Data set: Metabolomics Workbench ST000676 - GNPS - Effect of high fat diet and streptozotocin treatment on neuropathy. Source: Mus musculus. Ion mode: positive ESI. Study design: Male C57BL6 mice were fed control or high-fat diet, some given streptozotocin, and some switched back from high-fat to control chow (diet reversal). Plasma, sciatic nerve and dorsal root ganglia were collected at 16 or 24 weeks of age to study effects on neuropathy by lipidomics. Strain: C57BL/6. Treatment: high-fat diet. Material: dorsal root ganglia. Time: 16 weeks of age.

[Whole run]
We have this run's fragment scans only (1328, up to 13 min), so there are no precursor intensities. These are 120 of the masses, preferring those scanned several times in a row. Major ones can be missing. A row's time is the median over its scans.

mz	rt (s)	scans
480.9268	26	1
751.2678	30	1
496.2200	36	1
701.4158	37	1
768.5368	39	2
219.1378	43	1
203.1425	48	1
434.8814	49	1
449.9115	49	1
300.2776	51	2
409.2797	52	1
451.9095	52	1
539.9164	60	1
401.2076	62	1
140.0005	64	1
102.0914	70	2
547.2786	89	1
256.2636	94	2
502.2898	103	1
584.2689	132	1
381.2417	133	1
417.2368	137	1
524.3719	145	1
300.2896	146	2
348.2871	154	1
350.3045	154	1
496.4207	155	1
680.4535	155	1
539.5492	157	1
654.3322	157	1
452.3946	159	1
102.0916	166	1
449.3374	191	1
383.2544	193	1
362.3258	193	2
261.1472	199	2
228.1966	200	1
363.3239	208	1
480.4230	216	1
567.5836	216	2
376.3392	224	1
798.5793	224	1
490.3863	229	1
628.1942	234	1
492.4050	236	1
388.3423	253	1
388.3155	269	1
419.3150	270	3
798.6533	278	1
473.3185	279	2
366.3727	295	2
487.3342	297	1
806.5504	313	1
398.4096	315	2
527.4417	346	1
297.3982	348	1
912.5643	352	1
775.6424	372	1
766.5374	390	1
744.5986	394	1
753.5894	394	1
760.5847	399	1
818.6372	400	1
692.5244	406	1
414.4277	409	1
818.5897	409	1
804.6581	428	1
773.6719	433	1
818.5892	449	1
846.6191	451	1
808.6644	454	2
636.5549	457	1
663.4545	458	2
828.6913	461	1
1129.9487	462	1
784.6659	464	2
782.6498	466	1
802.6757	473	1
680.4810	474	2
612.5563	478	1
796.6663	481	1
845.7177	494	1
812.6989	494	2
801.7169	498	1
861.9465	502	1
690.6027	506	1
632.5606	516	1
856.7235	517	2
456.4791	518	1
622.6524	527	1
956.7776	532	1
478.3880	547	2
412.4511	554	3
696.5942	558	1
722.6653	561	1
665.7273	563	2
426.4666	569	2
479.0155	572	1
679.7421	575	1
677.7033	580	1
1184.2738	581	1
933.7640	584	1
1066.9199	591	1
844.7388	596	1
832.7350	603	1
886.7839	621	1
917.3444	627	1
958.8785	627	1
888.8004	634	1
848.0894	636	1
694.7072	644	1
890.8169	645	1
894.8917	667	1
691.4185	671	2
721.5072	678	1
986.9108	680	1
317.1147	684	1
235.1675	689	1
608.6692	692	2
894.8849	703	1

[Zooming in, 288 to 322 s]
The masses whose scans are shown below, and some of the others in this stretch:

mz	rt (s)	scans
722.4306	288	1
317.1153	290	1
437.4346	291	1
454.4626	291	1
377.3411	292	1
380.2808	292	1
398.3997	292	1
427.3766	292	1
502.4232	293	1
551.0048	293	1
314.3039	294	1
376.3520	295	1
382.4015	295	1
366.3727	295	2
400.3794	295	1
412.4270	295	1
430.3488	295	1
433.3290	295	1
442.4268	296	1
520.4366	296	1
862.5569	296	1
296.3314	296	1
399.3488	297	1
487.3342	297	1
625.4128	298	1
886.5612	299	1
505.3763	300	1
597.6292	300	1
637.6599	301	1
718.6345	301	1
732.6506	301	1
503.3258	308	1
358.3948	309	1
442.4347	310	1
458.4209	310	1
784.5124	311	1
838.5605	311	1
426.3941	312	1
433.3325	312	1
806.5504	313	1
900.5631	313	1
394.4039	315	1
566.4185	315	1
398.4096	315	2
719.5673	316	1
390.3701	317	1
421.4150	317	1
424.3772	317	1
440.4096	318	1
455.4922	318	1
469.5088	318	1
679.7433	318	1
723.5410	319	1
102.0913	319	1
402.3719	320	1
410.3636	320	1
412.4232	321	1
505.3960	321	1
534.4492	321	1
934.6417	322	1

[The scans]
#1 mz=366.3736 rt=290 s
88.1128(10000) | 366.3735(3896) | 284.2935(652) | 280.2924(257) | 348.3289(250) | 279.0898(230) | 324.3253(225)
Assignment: Best ion formula, uncertain: C24H48NO+. Estimated probability 0.75.
Assigned peaks:
- 88.1128 = C5H14N+
- 284.2935 = C18H38NO+ loss of C6H10
- 366.3735 = precursor

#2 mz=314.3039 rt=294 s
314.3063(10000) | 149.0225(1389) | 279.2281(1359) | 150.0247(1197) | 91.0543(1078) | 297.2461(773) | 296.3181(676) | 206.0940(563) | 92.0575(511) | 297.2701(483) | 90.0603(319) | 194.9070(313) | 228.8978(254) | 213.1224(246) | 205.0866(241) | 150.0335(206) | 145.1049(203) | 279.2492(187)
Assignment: Best ion formula, uncertain: C19H40NO2+. A better scan would help confirm this.

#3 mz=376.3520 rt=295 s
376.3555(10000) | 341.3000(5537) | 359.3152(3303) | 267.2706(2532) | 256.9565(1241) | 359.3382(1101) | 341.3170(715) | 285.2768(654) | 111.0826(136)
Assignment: Best ion formula, uncertain: C23H47NNaO+. This ion alone may not settle the call.

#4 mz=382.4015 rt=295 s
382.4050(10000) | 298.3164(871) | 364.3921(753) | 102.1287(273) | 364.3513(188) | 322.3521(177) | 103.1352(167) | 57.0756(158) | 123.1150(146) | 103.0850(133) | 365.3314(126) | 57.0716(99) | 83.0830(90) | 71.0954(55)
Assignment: Best ion formula, uncertain: C25H52NO+. A better scan would help confirm this.

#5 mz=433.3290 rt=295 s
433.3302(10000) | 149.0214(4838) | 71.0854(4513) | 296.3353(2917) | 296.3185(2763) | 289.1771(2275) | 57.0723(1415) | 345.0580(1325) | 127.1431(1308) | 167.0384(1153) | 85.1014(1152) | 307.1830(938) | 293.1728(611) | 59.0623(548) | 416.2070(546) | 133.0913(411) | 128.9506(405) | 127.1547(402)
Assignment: Best ion formula, uncertain: C27H45O4+.

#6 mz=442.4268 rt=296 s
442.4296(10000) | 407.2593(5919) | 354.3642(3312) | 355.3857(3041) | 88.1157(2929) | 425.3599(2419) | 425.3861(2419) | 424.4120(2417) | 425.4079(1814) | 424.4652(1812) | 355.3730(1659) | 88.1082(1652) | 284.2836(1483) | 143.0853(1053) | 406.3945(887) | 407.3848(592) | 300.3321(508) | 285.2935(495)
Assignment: Ion formula C27H56NO3+; adduct and structure open. A better scan would help confirm this.

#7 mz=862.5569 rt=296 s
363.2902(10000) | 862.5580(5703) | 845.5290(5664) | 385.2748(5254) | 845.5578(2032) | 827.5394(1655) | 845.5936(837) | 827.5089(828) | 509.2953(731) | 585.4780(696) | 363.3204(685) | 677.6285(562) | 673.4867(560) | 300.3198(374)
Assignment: Ion formula C48H81NO10P+; adduct and structure open. Estimated probability 1.00. Likely class: Glycerophospholipids.
Assigned peaks:
- 363.2902 = C23H39O3+
- 385.2748 = C25H37O3+
- 845.5290 = C48H78O10P+ loss of NH3
- 845.5578 = C48H80NO9P+•
- 862.5580 = precursor

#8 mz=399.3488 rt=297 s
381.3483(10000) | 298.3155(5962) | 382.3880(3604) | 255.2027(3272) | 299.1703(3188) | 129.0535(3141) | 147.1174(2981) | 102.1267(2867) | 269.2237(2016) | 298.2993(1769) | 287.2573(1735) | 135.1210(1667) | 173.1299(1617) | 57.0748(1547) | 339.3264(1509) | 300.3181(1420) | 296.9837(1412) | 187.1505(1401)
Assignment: Best ion formula, uncertain: C24H47O4+. A better scan would help confirm this.

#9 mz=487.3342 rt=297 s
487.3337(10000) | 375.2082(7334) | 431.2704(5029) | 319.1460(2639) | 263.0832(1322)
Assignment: Likely formula C30H47O3P ([M+H]+, ion C30H48O3P+). Estimated probability 0.98. Likely class: Benzene and substituted derivatives.
Assigned peaks:
- 263.0832 = C14H16O3P+
- 319.1460 = C18H24O3P+
- 375.2082 = C22H32O3P+
- 431.2704 = C26H40O3P+ loss of C4H8
- 487.3337 = precursor
Possible structures for C30H47O3P [M+H]+ (probability):
- CCP(=O)(Oc1ccc(C(C)(C)C)cc1C(C)(C)C)Oc1ccc(C(C)(C)C)cc1C(C)(C)C (in silico), p=8%
- bis(2,4-ditert-butyl-6-methylphenyl) hydrogen phosphite, Cc1cc(C(C)(C)C)cc(C(C)(C)C)c1OP(O)Oc1c(C)cc(C(C)(C)C)cc1C(C)(C)C, p=6%
- bis(2,4-ditert-butylphenyl) ethyl phosphite, CCOP(Oc1ccc(C(C)(C)C)cc1C(C)(C)C)Oc1ccc(C(C)(C)C)cc1C(C)(C)C, p=4%
- bis(2,6-ditert-butyl-4-methylphenyl) hydrogen phosphite, Cc1cc(C(C)(C)C)c(OP(O)Oc2c(C(C)(C)C)cc(C)cc2C(C)(C)C)c(C(C)(C)C)c1, p=4%
- something else, p=78%

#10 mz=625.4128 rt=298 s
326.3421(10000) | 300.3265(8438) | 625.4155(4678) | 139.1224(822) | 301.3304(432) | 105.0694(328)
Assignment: Best ion formula, uncertain: C37H58N2O4P+. This ion alone may not settle the call. Estimated probability 0.52.
Assigned peaks:
- 139.1224 = C8H15N2+
- 300.3265 = C19H42NO+
- 326.3421 = C21H44NO+
- 625.4155 = precursor

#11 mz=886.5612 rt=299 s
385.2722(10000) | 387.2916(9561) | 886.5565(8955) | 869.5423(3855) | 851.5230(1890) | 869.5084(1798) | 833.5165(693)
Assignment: Ion formula C50H81NO10P+; adduct and structure open. Estimated probability 0.99. Likely class: Glycerophospholipids.
Assigned peaks:
- 851.5230 = C50H76O9P+ loss of H2O + NH3
- 886.5565 = precursor

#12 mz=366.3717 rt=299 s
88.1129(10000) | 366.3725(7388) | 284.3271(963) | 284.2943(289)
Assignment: Tentatively N-pentylnonadec-9-enamide, CCCCCCCCCC=CCCCCCCCC(=O)NCCCCC or a related isomer (C24H47NO, [M+H]+). Estimated probability 0.51.
Assigned peaks:
- 88.1129 = C5H14N+
- 366.3725 = precursor
Possible structures for C24H47NO [M+H]+ (probability):
- N-pentylnonadec-9-enamide, CCCCCCCCCC=CCCCCCCCC(=O)NCCCCC, p=16%
- something else, p=84%

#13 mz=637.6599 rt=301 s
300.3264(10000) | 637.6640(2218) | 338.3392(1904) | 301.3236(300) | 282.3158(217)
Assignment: Best ion formula, uncertain: C41H85N2O2+. Estimated probability 0.59.
Assigned peaks:
- 300.3264 = C19H42NO+
- 338.3392 = C22H44NO+
- 637.6640 = precursor

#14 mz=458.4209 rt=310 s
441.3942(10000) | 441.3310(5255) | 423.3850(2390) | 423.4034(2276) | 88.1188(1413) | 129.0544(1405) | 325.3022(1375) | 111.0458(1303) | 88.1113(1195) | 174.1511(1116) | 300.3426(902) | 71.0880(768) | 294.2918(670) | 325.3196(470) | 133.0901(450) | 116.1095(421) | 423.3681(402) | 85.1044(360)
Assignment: Losses from the precursor: NH3 to 441.3942, H2O + NH3 to 423.3850. By mass alone: 88.1113 C5H14N+.

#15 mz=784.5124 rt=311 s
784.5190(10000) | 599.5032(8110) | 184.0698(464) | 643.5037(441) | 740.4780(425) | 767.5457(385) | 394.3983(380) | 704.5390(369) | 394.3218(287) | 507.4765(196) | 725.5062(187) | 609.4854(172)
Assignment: phosphatidylserine; PS 36:4; C42H74NO10P; [M+H]+. Only the total of carbons and double bonds is known.
Assigned peaks:
- 599.5032 = C39H67O4+
- 643.5037 = C37H72O6P+
- 784.5190 = precursor

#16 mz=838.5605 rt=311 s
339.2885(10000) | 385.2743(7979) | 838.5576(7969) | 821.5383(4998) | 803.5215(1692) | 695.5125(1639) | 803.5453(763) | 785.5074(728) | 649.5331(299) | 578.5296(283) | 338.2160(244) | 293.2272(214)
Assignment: Best ion formula, uncertain: C46H81NO10P+.
Assigned peaks:
- 339.2885 = C21H39O3+
- 385.2743 = C25H37O3+
- 785.5074 = C46H74O8P+ loss of 2 H2O + NH3
- 803.5215 = C46H76O9P+ loss of H2O + NH3
- 838.5576 = precursor

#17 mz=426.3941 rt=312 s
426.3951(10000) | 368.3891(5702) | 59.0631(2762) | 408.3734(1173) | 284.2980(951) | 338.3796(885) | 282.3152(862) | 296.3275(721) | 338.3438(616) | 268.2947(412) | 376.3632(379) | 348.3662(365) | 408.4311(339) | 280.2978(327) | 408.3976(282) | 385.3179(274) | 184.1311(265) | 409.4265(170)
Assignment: Ion formula C26H52NO3+; adduct and structure open. A better scan would help confirm this. Estimated probability 0.96.
Assigned peaks:
- 280.2978 = C19H38N+
- 282.3152 = C19H40N+
- 338.3796 = C23H48N+ loss of C3H4O3
- 368.3891 = C24H50NO+ loss of C2H2O2
- 426.3951 = precursor

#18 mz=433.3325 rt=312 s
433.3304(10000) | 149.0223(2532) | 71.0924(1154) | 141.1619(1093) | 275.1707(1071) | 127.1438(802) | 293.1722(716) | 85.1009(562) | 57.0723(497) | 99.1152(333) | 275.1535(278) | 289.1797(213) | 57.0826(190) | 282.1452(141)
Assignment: Ion formula C27H45O4+; adduct and structure open. A better scan would help confirm this.

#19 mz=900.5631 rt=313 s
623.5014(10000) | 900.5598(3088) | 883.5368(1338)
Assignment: Fragments are those of a phosphatidylinositol. Mass fits PI 38:6, C47H79O13P, as [M+NH4]+.
Assigned peaks:
- 883.5368 = C47H80O13P+ loss of NH3
- 900.5598 = precursor

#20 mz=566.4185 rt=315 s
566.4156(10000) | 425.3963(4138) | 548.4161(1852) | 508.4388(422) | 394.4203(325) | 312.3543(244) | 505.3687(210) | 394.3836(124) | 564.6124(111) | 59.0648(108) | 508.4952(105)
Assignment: Fragments are those of a lysophosphatidylethanolamine. Mass fits LPE 24:0, C29H60NO7P, as [M+H]+.
Assigned peaks:
- 425.3963 = C27H53O3+
- 566.4156 = precursor

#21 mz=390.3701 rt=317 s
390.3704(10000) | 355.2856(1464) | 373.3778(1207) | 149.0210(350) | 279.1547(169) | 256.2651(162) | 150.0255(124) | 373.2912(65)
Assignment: Best ion formula, uncertain: C24H49NNaO+. This ion alone may not settle the call.

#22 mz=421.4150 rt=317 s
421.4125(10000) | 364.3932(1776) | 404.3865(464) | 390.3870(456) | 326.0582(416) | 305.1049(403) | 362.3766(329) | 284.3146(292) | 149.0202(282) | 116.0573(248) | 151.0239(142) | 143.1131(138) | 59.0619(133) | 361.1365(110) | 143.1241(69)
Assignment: Ion formula C27H53N2O+; adduct and structure open. Estimated probability 0.92.
Assigned peaks:
- 362.3766 = C25H48N+ loss of C2H5NO
- 364.3932 = C25H50N+ loss of C2H3NO
- 404.3865 = C27H50NO+ loss of NH3
- 421.4125 = precursor

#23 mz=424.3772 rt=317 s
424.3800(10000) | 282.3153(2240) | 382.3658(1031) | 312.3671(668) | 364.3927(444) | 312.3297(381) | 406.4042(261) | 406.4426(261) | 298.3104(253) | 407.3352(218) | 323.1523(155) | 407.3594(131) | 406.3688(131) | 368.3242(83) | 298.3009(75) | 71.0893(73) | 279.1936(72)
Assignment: Losses from the precursor: C2H2O to 382.3658. Candidate ion formulas, none certain: C26H50NO3+, score 0.90. If right, neutral C26H49NO3, [M+H]+. Assuming C26H50NO3+: assigned ions: 406.3688 C26H48NO2+, 382.3658 C24H48NO2+, 298.3104 C19H40NO+, 282.3153 C19H40N+.

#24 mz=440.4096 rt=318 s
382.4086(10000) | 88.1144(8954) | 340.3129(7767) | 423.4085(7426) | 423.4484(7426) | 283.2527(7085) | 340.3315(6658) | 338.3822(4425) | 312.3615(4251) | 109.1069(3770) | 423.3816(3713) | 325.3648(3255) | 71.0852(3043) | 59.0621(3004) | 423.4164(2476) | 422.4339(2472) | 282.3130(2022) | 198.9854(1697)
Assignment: Losses from the precursor: NH3 to 423.3816. By mass alone: 71.0852 C5H11+.

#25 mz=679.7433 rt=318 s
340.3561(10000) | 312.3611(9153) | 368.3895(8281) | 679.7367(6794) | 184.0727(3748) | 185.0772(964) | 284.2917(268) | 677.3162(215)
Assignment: Candidate ion formulas, none certain: C45H95N2O+, score 0.41.

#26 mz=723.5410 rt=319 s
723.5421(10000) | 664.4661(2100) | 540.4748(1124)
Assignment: Likely formula C39H77N2O6P ([M+Na]+, ion C39H77N2NaO6P+). Estimated probability 0.97. Likely class: Sphingolipids.
Assigned peaks:
- 664.4661 = C36H68NNaO6P+ loss of C3H9N
- 723.5421 = precursor

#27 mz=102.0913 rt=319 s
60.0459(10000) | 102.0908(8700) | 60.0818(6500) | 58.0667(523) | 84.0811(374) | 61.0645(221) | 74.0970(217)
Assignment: Best ion formula, uncertain: C5H12NO+.

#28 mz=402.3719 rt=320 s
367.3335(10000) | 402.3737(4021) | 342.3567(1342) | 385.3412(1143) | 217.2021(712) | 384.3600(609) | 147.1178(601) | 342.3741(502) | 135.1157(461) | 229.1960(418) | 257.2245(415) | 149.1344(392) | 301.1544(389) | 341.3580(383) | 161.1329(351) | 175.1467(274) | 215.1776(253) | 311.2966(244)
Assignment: Ion formula C27H48NO+; adduct and structure open. Estimated probability 0.96. Likely class: Steroids and steroid derivatives. A better scan would help confirm this.
Assigned peaks:
- 135.1157 = C10H15+
- 229.1960 = C17H25+
- 257.2245 = C19H29+
- 367.3335 = C27H43+ loss of H2O + NH3
- 384.3600 = C27H46N+ loss of H2O
- 402.3737 = precursor

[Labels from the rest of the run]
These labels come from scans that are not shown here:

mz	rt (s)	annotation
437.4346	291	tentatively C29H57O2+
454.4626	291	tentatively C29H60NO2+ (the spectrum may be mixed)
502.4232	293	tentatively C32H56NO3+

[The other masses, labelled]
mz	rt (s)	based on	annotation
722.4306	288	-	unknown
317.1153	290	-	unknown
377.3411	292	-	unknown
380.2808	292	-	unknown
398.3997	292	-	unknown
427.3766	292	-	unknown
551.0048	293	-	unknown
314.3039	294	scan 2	tentatively C19H40NO2+
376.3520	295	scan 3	tentatively C23H47NNaO+
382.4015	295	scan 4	tentatively C25H52NO+
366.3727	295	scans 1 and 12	tentatively N-pentylnonadec-9-enamide or an isomer, C24H47NO [M+H]+
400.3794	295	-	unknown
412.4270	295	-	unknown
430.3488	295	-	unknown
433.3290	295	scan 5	tentatively C27H45O4+
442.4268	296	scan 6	probably C27H56NO3+
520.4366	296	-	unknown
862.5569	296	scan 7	C48H81NO10P+
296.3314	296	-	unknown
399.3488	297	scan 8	tentatively C24H47O4+
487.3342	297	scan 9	probably C30H47O3P [M+H]+
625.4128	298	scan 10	tentatively C37H58N2O4P+
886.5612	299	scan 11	C50H81NO10P+
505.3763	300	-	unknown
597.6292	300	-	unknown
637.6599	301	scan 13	tentatively C41H85N2O2+
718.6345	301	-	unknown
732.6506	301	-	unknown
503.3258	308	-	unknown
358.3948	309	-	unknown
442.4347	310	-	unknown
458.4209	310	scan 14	unknown
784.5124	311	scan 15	PS 36:4, C42H74NO10P [M+H]+
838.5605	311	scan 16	tentatively C46H81NO10P+
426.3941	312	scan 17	probably C26H52NO3+
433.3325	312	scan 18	probably C27H45O4+
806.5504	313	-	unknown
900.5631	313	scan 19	PI 38:6, C47H79O13P [M+NH4]+
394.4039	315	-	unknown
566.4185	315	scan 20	LPE 24:0, C29H60NO7P [M+H]+
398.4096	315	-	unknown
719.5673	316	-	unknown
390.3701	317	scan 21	tentatively C24H49NNaO+
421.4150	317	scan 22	C27H53N2O+
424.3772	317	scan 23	unknown
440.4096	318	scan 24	unknown
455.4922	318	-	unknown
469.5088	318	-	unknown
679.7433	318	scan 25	unknown
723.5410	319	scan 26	probably C39H77N2O6P [M+Na]+
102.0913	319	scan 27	tentatively C5H12NO+
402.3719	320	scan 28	probably C27H48NO+
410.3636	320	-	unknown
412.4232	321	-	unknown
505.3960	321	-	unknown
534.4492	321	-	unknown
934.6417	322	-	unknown